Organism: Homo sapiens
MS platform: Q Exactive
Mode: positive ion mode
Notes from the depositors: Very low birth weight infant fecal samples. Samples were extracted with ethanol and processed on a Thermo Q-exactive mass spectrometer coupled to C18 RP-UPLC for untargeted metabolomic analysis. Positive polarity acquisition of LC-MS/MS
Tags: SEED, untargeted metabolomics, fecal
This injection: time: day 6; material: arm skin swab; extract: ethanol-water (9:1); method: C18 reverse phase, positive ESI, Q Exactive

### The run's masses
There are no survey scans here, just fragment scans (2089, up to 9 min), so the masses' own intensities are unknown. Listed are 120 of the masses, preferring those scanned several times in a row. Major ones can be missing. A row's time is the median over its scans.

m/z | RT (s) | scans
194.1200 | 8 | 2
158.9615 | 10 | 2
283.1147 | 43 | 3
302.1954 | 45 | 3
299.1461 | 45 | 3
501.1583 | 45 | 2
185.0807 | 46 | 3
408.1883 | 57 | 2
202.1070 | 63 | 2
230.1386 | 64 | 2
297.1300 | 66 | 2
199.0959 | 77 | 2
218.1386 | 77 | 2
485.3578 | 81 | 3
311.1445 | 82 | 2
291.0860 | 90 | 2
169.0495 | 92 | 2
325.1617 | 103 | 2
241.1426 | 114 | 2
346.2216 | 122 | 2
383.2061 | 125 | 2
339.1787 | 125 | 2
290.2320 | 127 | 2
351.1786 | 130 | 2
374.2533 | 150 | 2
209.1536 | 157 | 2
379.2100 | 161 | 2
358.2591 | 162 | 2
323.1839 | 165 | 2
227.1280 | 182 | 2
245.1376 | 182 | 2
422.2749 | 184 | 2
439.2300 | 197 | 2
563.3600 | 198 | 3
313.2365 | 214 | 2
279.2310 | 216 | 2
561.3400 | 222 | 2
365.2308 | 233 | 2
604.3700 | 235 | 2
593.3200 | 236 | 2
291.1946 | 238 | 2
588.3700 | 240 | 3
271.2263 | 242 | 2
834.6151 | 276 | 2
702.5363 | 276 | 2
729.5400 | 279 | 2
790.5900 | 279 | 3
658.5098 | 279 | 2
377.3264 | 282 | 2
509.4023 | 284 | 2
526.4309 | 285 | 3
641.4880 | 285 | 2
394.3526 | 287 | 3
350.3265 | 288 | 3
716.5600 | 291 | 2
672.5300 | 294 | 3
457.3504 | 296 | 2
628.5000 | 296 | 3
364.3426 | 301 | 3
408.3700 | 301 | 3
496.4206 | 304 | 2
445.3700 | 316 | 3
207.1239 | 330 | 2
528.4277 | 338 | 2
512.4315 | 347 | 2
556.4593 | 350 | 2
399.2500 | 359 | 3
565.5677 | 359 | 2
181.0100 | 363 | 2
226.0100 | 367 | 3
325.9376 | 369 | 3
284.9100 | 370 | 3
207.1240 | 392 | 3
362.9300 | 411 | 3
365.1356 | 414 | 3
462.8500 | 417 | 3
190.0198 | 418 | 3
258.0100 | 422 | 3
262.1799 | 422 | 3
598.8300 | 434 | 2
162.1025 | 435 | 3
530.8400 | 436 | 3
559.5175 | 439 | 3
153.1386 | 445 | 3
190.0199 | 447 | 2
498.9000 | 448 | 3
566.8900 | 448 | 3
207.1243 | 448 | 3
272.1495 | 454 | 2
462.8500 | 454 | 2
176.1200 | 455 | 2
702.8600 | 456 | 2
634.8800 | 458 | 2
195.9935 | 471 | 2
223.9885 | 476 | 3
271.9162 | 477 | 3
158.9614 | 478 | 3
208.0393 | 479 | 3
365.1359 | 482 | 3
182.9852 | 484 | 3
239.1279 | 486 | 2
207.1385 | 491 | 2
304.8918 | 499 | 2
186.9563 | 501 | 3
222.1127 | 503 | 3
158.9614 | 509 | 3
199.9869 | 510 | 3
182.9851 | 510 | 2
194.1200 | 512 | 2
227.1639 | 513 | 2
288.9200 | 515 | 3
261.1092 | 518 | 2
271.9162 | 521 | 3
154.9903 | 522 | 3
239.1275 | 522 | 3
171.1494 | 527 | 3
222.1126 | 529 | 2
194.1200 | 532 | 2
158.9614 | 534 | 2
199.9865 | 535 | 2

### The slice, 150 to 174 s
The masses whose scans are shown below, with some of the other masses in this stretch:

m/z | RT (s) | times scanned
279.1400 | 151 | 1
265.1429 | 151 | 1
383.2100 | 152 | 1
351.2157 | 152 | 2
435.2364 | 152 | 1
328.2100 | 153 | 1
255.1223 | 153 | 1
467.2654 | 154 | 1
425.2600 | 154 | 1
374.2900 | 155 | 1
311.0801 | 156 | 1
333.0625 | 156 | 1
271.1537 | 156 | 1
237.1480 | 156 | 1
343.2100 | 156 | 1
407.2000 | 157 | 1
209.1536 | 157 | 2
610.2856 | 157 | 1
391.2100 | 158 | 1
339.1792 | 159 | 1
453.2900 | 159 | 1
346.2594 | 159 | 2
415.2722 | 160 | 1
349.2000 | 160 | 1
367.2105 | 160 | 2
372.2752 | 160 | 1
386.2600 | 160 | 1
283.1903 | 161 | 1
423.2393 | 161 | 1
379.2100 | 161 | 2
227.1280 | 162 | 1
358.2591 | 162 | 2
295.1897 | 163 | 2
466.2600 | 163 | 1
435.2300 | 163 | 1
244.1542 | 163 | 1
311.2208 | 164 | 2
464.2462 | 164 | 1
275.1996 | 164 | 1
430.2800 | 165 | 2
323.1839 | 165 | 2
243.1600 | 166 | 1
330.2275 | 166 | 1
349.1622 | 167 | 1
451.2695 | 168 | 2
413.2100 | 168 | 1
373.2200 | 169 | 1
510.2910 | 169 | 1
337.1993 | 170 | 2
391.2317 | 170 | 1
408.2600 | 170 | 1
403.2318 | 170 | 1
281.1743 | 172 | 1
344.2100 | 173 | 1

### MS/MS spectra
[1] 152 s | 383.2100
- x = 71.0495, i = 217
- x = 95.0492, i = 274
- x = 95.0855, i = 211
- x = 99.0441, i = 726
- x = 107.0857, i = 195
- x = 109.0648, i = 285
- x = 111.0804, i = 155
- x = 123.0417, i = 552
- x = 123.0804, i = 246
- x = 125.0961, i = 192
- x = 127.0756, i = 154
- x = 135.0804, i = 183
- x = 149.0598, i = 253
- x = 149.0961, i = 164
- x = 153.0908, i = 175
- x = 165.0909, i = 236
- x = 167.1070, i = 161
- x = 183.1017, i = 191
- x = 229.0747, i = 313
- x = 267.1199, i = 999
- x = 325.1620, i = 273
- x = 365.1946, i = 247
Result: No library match. Formula: undetermined. Small ions: 107.0857 C8H11+, 95.0855 C7H11+, 71.0495 C4H7O+.

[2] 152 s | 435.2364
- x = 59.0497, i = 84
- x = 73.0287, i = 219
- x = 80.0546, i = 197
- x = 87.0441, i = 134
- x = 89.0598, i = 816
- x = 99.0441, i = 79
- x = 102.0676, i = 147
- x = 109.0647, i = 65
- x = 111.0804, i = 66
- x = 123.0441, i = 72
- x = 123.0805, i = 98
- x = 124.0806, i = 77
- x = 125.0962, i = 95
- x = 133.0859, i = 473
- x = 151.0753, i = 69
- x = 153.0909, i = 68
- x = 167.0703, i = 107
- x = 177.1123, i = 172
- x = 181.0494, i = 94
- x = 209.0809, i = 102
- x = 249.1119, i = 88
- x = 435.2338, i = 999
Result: Tentative composition C22H36NaO7+. This ion alone may not settle the call. (p = 0.51).
Annotated peaks: 59.0497 C3H7O+; 73.0287 C3H5O2+; 87.0441 C4H7O2+; 89.0598 C4H9O2+; 99.0441 C5H7O2+; 109.0647 C7H9O+; 111.0804 C7H11O+; 123.0441 C7H7O2+; 133.0859 C6H13O3+; 151.0753 C9H11O2+; 153.0909 C9H13O2+; 167.0703 C9H11O3+; 177.1123 C8H17O4+; 181.0494 C9H9O4+; 209.0809 C11H13O4+; 249.1119 C14H17O4+; 435.2338 C22H36NaO7+ precursor

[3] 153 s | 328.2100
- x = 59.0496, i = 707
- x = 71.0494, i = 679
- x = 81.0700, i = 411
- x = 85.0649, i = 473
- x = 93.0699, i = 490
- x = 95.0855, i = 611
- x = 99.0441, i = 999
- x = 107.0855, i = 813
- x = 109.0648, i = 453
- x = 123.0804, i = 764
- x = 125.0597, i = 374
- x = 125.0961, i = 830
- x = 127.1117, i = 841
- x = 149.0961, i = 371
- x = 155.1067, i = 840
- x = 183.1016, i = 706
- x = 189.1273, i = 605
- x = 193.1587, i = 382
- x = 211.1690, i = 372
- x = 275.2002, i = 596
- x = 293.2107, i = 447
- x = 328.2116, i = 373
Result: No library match. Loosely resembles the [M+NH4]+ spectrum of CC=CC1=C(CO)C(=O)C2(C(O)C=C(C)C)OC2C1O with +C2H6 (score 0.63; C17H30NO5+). Ranked ion formulas (unconfirmed): C17H30NO5+ 0.15. Small ions: 107.0855 C8H11+, 95.0855 C7H11+, 93.0699 C7H9+, 81.0700 C6H9+, 71.0494 C4H7O+, 59.0496 C3H7O+.

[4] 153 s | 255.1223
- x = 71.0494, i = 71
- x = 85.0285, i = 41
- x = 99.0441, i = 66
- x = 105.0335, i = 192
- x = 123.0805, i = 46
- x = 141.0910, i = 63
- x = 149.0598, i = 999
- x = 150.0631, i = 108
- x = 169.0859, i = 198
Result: Tentatively 2-[2-(2-hydroxyethoxy)ethoxy]ethyl benzoate, O=C(OCCOCCOCCO)c1ccccc1 (C13H18O5, [M+H]+). (p = 0.62). Likely class: Benzene and substituted derivatives.
Ranked candidates for C13H18O5 [M+H]+: 62% 2-[2-(2-hydroxyethoxy)ethoxy]ethyl benzoate, O=C(OCCOCCOCCO)c1ccccc1; 38% something else
Annotated peaks: 71.0494 C4H7O+; 85.0285 C4H5O2+; 99.0441 C5H7O2+; 105.0335 C7H5O+; 141.0910 C8H13O2+; 149.0598 C9H9O2+; 169.0859 C9H13O3+

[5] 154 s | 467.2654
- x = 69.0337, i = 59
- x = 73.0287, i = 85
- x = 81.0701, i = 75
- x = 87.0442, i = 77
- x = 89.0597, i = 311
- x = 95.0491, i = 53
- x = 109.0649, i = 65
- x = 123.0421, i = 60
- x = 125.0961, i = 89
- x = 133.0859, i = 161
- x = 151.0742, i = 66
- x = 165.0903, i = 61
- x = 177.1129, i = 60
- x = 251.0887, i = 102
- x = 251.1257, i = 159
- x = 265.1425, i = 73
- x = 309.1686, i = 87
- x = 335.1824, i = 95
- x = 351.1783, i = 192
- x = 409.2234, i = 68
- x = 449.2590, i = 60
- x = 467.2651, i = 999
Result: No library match. Formula: undetermined. Small ions: 89.0597 C4H9O2+, 87.0442 C4H7O2+, 81.0701 C6H9+, 73.0287 C3H5O2+. Often a marker: 89.0597 (polyethylene glycol unit); isomers are possible.

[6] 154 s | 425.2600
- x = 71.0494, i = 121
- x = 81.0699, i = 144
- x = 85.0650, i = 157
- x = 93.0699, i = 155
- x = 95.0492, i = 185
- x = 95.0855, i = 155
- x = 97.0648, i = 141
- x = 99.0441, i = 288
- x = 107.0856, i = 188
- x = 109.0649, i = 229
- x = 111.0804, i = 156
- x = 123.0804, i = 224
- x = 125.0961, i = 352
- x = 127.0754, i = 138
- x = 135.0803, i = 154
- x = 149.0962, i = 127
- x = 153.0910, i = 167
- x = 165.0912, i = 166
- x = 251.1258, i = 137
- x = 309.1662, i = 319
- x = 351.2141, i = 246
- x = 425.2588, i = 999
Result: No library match. Formula: undetermined. Small ions: 107.0856 C8H11+, 95.0855 C7H11+, 93.0699 C7H9+, 81.0699 C6H9+.

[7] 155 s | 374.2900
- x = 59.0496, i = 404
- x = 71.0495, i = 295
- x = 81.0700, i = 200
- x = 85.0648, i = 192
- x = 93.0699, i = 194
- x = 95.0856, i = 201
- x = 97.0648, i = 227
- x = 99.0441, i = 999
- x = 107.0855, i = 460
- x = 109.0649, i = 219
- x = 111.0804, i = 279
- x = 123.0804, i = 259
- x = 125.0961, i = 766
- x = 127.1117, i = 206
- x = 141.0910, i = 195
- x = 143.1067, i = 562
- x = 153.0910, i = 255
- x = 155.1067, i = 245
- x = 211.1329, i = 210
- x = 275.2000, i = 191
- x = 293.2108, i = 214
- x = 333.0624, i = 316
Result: Likely formula C20H36O5 ([M+NH4]+, ion C20H40NO5+). This scan alone may not settle the call. (p = 0.76).
Annotated peaks: 59.0496 C3H7O+; 71.0495 C4H7O+; 81.0700 C6H9+; 85.0648 C5H9O+; 93.0699 C7H9+; 95.0856 C7H11+; 97.0648 C6H9O+; 99.0441 C5H7O2+; 107.0855 C8H11+; 109.0649 C7H9O+; 111.0804 C7H11O+; 127.1117 C8H15O+; 141.0910 C8H13O2+; 143.1067 C8H15O2+; 153.0910 C9H13O2+; 155.1067 C9H15O2+; 275.2000 C18H27O2+; 293.2108 C18H29O3+

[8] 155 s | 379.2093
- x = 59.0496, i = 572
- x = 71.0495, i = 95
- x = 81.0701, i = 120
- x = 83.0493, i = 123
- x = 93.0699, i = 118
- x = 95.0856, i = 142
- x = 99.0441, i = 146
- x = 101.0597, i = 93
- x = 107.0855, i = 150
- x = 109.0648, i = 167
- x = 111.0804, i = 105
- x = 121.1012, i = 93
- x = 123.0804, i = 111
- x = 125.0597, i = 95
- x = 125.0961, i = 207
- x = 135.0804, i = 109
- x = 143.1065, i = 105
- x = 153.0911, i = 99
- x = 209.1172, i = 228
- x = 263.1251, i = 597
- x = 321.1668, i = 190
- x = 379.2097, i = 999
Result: Tentative composition C19H32NaO6+. This ion alone may not settle the call. (p = 0.90).
Annotated peaks: 59.0496 C3H7O+; 71.0495 C4H7O+; 81.0701 C6H9+; 83.0493 C5H7O+; 93.0699 C7H9+; 95.0856 C7H11+; 99.0441 C5H7O2+; 101.0597 C5H9O2+; 107.0855 C8H11+; 109.0648 C7H9O+; 111.0804 C7H11O+; 125.0597 C7H9O2+; 135.0804 C9H11O+; 143.1065 C8H15O2+; 153.0911 C9H13O2+; 209.1172 C12H17O3+; 263.1251 C13H20NaO4+; 321.1668 C16H26NaO5+; 379.2097 C19H32NaO6+ precursor

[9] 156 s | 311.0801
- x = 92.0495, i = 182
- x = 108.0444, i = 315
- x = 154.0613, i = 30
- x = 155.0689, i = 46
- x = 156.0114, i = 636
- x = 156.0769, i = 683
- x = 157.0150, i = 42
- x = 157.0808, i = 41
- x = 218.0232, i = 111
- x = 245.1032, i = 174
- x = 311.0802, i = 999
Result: Putatively Sulfadimethoxine (C12H14N4O4S, [M+H]+): S(=O)(=O)(Nc1cc(OC)nc(OC)n1)c1ccc(N)cc1 Alternative with the same formula: Sulfadoxine (COc1ncnc(NS(=O)(=O)c2ccc(N)cc2)c1OC). (Benzenoids / Benzene and substituted derivatives).
Annotated peaks: 92.0495 C6H6N+; 108.0444 C6H6NO+; 154.0613 C6H8N3O2+; 156.0114 C6H6NO2S+; 156.0769 C6H10N3O2+; 218.0232 C6H8N3O4S+; 245.1032 C12H13N4O2+; 311.0802 C12H15N4O4S+ precursor

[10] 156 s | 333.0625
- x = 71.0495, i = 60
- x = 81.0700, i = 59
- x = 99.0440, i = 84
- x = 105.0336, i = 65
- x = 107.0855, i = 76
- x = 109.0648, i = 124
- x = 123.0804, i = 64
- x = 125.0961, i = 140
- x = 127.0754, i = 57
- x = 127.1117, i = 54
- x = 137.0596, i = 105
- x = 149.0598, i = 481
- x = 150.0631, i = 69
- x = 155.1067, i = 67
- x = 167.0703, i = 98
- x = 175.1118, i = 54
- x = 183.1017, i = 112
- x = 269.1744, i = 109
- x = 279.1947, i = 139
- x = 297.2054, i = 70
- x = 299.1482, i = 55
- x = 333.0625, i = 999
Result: Appears at about the same time as scan 9, and the two masses fit one molecule, C12H14N4O4S, as [M+H]+ there and [M+Na]+ here. Likely Sulfadimethoxine, COc1cc(NS(=O)(=O)c2ccc(N)cc2)nc(OC)n1 or a close isomer (C12H14N4O4S, [M+Na]+). This ion alone may not settle the call. (p = 0.73).
Annotated peaks: 71.0495 C4H7O+; 81.0700 C6H9+; 99.0440 C5H7O2+; 105.0336 C7H5O+; 107.0855 C8H11+; 109.0648 C7H9O+; 127.0754 C7H11O2+; 137.0596 C8H9O2+; 149.0598 C9H9O2+; 167.0703 C9H11O3+; 183.1017 C11H14NNa+•; 333.0625 C12H14N4NaO4S+ precursor

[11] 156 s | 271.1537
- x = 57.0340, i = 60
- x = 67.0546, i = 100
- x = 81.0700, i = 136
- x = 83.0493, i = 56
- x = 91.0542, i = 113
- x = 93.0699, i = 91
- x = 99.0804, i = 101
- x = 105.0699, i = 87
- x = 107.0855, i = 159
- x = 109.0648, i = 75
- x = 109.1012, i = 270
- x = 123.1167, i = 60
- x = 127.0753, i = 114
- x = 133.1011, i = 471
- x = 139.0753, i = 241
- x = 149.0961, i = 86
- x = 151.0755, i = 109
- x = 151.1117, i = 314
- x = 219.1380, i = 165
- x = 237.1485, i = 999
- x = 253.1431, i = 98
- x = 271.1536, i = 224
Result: Tentative composition C14H23O5+. This scan alone may not settle the call. (p = 0.72).
Annotated peaks: 57.0340 C3H5O+; 67.0546 C5H7+; 81.0700 C6H9+; 83.0493 C5H7O+; 91.0542 C7H7+; 93.0699 C7H9+; 99.0804 C6H11O+; 105.0699 C8H9+; 107.0855 C8H11+; 109.0648 C7H9O+; 109.1012 C8H13+; 123.1167 C9H15+; 127.0753 C7H11O2+; 133.1011 C10H13+; 139.0753 C8H11O2+; 149.0961 C10H13O+; 151.0755 C9H11O2+; 151.1117 C10H15O+; 253.1431 C14H21O4+; 271.1536 C14H23O5+ precursor

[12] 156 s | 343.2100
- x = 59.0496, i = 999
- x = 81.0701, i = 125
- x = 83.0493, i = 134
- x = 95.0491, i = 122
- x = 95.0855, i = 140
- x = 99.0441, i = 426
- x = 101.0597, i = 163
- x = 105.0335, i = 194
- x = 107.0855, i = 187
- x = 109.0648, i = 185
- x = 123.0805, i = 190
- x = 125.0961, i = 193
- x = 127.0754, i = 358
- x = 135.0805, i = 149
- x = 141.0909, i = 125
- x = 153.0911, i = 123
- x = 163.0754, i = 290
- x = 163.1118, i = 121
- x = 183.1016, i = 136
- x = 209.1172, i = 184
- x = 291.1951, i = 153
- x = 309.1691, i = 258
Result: Tentative composition C18H31O6+. (p = 0.78).
Annotated peaks: 59.0496 C3H7O+; 81.0701 C6H9+; 83.0493 C5H7O+; 95.0491 C6H7O+; 95.0855 C7H11+; 99.0441 C5H7O2+; 101.0597 C5H9O2+; 105.0335 C7H5O+; 107.0855 C8H11+; 109.0648 C7H9O+; 127.0754 C7H11O2+; 135.0805 C9H11O+; 141.0909 C8H13O2+; 153.0911 C9H13O2+; 163.0754 C10H11O2+; 163.1118 C11H15O+; 183.1016 C10H15O3+; 209.1172 C12H17O3+; 309.1691 C17H25O5+

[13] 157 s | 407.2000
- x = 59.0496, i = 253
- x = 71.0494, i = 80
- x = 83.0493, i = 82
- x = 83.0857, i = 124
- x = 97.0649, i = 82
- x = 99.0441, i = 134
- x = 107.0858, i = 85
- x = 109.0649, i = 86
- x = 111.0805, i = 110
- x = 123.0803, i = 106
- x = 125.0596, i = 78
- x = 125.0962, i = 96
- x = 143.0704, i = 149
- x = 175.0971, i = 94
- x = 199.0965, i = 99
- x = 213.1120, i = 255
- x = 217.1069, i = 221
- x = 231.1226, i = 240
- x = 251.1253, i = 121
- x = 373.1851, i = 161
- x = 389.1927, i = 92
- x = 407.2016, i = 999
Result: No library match. Ranked ion formulas (unconfirmed): C17H31N2O9+ 0.19. Small ions: 107.0858 C8H11+, 83.0857 C6H11+, 71.0494 C4H7O+, 59.0496 C3H7O+.

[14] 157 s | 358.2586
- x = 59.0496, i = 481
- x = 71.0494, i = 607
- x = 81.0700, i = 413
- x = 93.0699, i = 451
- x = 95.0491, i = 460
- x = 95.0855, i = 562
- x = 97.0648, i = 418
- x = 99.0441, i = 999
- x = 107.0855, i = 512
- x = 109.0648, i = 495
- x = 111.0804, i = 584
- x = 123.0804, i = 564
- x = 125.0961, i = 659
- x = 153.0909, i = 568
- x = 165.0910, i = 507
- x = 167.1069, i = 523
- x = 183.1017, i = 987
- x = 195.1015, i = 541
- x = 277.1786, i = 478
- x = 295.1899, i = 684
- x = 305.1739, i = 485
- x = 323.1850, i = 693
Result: Likely formula C19H32O5 ([M+NH4]+, ion C19H36NO5+). This scan alone may not settle the call. (p = 0.79).
Annotated peaks: 59.0496 C3H7O+; 71.0494 C4H7O+; 81.0700 C6H9+; 93.0699 C7H9+; 95.0491 C6H7O+; 95.0855 C7H11+; 97.0648 C6H9O+; 99.0441 C5H7O2+; 107.0855 C8H11+; 109.0648 C7H9O+; 111.0804 C7H11O+; 153.0909 C9H13O2+; 165.0910 C10H13O2+; 167.1069 C10H15O2+; 183.1017 C10H15O3+; 195.1015 C11H15O3+; 277.1786 C17H25O3+; 295.1899 C17H27O4+

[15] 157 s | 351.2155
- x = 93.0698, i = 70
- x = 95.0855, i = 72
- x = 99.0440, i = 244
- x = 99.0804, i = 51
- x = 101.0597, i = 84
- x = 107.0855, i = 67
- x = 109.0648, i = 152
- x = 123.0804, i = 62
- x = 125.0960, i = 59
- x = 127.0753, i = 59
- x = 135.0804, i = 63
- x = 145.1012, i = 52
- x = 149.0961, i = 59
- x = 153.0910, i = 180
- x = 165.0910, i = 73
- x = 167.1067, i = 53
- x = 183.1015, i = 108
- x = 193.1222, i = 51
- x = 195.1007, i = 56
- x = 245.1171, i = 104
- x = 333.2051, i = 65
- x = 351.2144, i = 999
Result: Likely formula C20H30O5 ([M+H]+, ion C20H31O5+). (p = 0.73).
Annotated peaks: 93.0698 C7H9+; 95.0855 C7H11+; 99.0440 C5H7O2+; 99.0804 C6H11O+; 101.0597 C5H9O2+; 107.0855 C8H11+; 109.0648 C7H9O+; 127.0753 C7H11O2+; 135.0804 C9H11O+; 145.1012 C11H13+; 149.0961 C10H13O+; 153.0910 C9H13O2+; 165.0910 C10H13O2+; 167.1067 C10H15O2+; 183.1015 C10H15O3+; 193.1222 C12H17O2+; 195.1007 C11H15O3+; 333.2051 C20H29O4+; 351.2144 C20H31O5+ precursor

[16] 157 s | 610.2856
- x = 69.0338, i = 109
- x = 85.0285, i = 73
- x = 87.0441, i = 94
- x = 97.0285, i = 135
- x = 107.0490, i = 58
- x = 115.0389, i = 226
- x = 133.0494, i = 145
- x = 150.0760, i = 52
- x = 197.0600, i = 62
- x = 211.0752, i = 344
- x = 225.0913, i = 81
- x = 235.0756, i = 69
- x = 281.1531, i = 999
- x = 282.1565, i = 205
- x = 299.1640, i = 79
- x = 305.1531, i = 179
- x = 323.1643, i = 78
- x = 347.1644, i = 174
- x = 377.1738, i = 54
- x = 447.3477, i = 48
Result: [M+NH4]+ of C30H40O12; a weak lead is Aceroside III, OCC1(O)COC(OCC2OC(OC3CCCCc4ccc(O)c(c4)Oc4ccc(cc4)CC3)C(O)C(O)C2O)C1O or something close to it. (p = 0.52).
Ranked candidates for C30H40O12 [M+NH4]+: 34% Aceroside III, OCC1(O)COC(OCC2OC(OC3CCCCc4ccc(O)c(c4)Oc4ccc(cc4)CC3)C(O)C(O)C2O)C1O; 13% OCC1(O)COC(OCC2OC(OC3CCCCc4ccc(O)c(c4)Oc4cccc(c4)CC3)C(O)C(O)C2O)C1O; 53% something else
Annotated peaks: 69.0338 C4H5O+; 85.0285 C4H5O2+; 87.0441 C4H7O2+; 97.0285 C5H5O2+; 107.0490 C7H7O+; 115.0389 C5H7O3+; 133.0494 C5H9O4+; 150.0760 C5H12NO4+; 197.0600 C13H9O2+; 211.0752 C14H11O2+; 225.0913 C15H13O2+; 235.0756 C16H11O2+; 281.1531 C19H21O2+; 299.1640 C19H23O3+; 305.1531 C21H21O2+; 323.1643 C21H23O3+

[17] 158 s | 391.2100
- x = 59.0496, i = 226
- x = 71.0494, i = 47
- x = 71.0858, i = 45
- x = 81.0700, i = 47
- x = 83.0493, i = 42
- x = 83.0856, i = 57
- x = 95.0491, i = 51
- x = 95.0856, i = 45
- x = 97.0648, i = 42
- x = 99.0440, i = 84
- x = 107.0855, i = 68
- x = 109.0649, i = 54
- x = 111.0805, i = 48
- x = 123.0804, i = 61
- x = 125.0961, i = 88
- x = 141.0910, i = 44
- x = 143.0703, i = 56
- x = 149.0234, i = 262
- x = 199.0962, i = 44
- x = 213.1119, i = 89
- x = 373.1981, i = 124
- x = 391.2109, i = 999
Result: Likely formula C22H30O6 ([M+H]+, ion C22H31O6+). This scan alone may not settle the call. (p = 0.72).
Annotated peaks: 59.0496 C3H7O+; 71.0494 C4H7O+; 71.0858 C5H11+; 81.0700 C6H9+; 83.0493 C5H7O+; 83.0856 C6H11+; 95.0491 C6H7O+; 95.0856 C7H11+; 97.0648 C6H9O+; 99.0440 C5H7O2+; 107.0855 C8H11+; 109.0649 C7H9O+; 111.0805 C7H11O+; 141.0910 C8H13O2+; 143.0703 C7H11O3+; 149.0234 C8H5O3+; 199.0962 C10H15O4+; 213.1119 C11H17O4+; 391.2109 C22H31O6+ precursor

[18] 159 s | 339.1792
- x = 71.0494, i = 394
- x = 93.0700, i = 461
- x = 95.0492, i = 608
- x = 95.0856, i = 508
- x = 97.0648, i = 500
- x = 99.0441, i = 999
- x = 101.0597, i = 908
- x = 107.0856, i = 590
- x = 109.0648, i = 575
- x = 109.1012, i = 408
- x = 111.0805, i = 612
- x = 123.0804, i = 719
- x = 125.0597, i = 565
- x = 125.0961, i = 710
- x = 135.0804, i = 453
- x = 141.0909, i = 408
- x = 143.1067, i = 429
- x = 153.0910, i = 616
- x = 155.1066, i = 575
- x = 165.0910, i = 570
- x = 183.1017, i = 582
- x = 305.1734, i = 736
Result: Tentative composition C18H27O6+. This scan alone may not settle the call. (p = 0.76).
Annotated peaks: 71.0494 C4H7O+; 93.0700 C7H9+; 95.0492 C6H7O+; 95.0856 C7H11+; 97.0648 C6H9O+; 99.0441 C5H7O2+; 101.0597 C5H9O2+; 107.0856 C8H11+; 109.0648 C7H9O+; 109.1012 C8H13+; 111.0805 C7H11O+; 125.0597 C7H9O2+; 135.0804 C9H11O+; 141.0909 C8H13O2+; 143.1067 C8H15O2+; 153.0910 C9H13O2+; 155.1066 C9H15O2+; 165.0910 C10H13O2+; 183.1017 C10H15O3+

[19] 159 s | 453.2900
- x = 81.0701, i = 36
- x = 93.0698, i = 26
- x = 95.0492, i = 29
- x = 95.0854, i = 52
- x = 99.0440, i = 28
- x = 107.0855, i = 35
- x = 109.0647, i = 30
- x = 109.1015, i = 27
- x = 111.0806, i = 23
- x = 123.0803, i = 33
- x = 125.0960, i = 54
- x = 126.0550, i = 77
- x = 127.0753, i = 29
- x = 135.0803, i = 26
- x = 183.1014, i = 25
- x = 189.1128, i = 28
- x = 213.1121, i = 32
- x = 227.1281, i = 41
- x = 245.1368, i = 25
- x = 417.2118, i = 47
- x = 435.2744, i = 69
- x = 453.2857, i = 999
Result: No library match. Formula: undetermined. Small ions: 109.1015 C8H13+, 107.0855 C8H11+, 95.0854 C7H11+, 93.0698 C7H9+, 81.0701 C6H9+.

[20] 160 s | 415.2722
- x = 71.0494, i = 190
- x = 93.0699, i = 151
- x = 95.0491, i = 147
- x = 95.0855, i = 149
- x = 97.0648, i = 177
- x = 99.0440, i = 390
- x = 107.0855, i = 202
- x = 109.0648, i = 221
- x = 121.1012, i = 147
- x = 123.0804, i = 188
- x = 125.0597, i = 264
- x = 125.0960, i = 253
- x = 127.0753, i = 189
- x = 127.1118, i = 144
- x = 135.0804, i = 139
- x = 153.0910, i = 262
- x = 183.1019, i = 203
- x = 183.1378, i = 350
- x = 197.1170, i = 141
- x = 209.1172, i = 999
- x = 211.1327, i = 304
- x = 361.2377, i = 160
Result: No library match. Formula: undetermined. Small ions: 107.0855 C8H11+, 95.0855 C7H11+, 93.0699 C7H9+, 71.0494 C4H7O+.

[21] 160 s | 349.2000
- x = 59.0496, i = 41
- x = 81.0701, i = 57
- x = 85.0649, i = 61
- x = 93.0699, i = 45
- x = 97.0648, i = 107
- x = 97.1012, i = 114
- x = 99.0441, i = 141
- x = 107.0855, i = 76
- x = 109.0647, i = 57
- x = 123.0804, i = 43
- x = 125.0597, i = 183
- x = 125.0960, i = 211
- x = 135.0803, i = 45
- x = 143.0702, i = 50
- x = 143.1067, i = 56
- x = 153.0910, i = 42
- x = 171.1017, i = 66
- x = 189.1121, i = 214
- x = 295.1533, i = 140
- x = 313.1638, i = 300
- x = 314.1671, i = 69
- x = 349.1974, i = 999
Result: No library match. Formula: undetermined. Small ions: 107.0855 C8H11+, 97.1012 C7H13+, 93.0699 C7H9+, 81.0701 C6H9+, 59.0496 C3H7O+.

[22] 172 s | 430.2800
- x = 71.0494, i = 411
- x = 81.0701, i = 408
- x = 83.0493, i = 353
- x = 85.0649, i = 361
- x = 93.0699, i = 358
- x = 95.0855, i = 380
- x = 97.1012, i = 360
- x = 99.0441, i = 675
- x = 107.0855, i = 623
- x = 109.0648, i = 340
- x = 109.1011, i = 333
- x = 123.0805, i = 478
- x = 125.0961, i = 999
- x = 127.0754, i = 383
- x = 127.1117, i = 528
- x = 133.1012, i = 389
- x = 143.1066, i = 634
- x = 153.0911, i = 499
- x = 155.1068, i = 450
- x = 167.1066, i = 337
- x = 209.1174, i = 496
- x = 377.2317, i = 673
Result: Likely formula C22H36O7 ([M+NH4]+, ion C22H40NO7+). (p = 0.87).
Annotated peaks: 71.0494 C4H7O+; 81.0701 C6H9+; 83.0493 C5H7O+; 85.0649 C5H9O+; 93.0699 C7H9+; 95.0855 C7H11+; 97.1012 C7H13+; 99.0441 C5H7O2+; 107.0855 C8H11+; 109.0648 C7H9O+; 109.1011 C8H13+; 127.0754 C7H11O2+; 127.1117 C8H15O+; 133.1012 C10H13+; 143.1066 C8H15O2+; 153.0911 C9H13O2+; 155.1068 C9H15O2+; 167.1066 C10H15O2+; 209.1174 C12H17O3+; 377.2317 C22H33O5+

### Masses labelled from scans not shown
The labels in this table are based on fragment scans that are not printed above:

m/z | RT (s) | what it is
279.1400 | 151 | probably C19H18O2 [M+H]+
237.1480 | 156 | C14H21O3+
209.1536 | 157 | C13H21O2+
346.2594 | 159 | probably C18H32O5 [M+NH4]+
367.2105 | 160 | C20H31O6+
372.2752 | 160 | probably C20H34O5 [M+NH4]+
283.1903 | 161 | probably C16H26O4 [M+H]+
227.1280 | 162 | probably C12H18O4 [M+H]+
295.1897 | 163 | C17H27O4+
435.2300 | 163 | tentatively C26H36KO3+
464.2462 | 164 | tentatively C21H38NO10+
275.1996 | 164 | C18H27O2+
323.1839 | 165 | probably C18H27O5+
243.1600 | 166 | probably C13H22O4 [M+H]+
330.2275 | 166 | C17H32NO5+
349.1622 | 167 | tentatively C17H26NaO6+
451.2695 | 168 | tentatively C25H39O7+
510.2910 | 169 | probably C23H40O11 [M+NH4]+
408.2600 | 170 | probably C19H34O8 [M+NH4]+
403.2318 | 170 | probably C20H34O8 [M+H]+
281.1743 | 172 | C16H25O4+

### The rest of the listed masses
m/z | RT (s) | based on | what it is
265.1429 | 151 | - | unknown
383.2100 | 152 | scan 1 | unknown
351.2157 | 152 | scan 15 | probably C20H30O5 [M+H]+
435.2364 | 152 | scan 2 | tentatively C22H36NaO7+
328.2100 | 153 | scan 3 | unknown
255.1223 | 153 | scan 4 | tentatively 2-[2-(2-hydroxyethoxy)ethoxy]ethyl benzoate, C13H18O5 [M+H]+, usually a lab contaminant
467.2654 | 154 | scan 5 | unknown
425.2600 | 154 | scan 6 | unknown
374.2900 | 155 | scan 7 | probably C20H36O5 [M+NH4]+
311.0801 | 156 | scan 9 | putatively Sulfadimethoxine or an isomer, C12H14N4O4S [M+H]+, often an added standard
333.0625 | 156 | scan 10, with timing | probably [M+Na]+ of the molecule that gives 311.0801 (putatively Sulfadimethoxine or an isomer), often an added standard
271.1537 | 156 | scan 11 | tentatively C14H23O5+
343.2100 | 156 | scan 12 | tentatively C18H31O6+
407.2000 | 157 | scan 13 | unknown
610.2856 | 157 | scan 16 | tentatively Aceroside III or an isomer, C30H40O12 [M+NH4]+
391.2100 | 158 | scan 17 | probably C22H30O6 [M+H]+
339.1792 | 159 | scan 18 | tentatively C18H27O6+
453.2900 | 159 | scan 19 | unknown
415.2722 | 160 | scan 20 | unknown
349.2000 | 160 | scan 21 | unknown
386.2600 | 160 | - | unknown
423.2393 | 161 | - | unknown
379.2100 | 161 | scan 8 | tentatively C19H32NaO6+
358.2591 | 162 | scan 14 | probably C19H32O5 [M+NH4]+
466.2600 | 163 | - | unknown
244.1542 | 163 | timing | probably [M+NH4]+ of the molecule that gives 227.1280 (C12H18O4)
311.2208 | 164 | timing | probably [M+H-H2O]+ of the molecule that gives 346.2594 (C18H32O5)
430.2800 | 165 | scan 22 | probably C22H36O7 [M+NH4]+
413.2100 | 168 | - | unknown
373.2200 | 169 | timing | probably [M+H-H2O]+ of the molecule that gives 408.2600 (C19H34O8)
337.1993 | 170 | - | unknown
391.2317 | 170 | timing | probably [M+H]+ of the molecule that gives 408.2600 (C19H34O8)
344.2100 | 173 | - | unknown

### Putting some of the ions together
- At 156 s, 2 masses probably come from one molecule, putatively Sulfadimethoxine or an isomer (C12H14N4O4S), often an added standard: 311.0801 [M+H]+ and 333.0625 [M+Na]+.
- At 159 s, 2 masses probably come from one molecule, C18H32O5: 346.2594 [M+NH4]+ and 311.2208 [M+H-H2O]+.
- At 162 s, 2 masses probably come from one molecule, C12H18O4: 227.1280 [M+H]+ and 244.1542 [M+NH4]+.
- At 170 s, 3 masses probably come from one molecule, C19H34O8: 408.2600 [M+NH4]+, 391.2317 [M+H]+ and 373.2200 [M+H-H2O]+.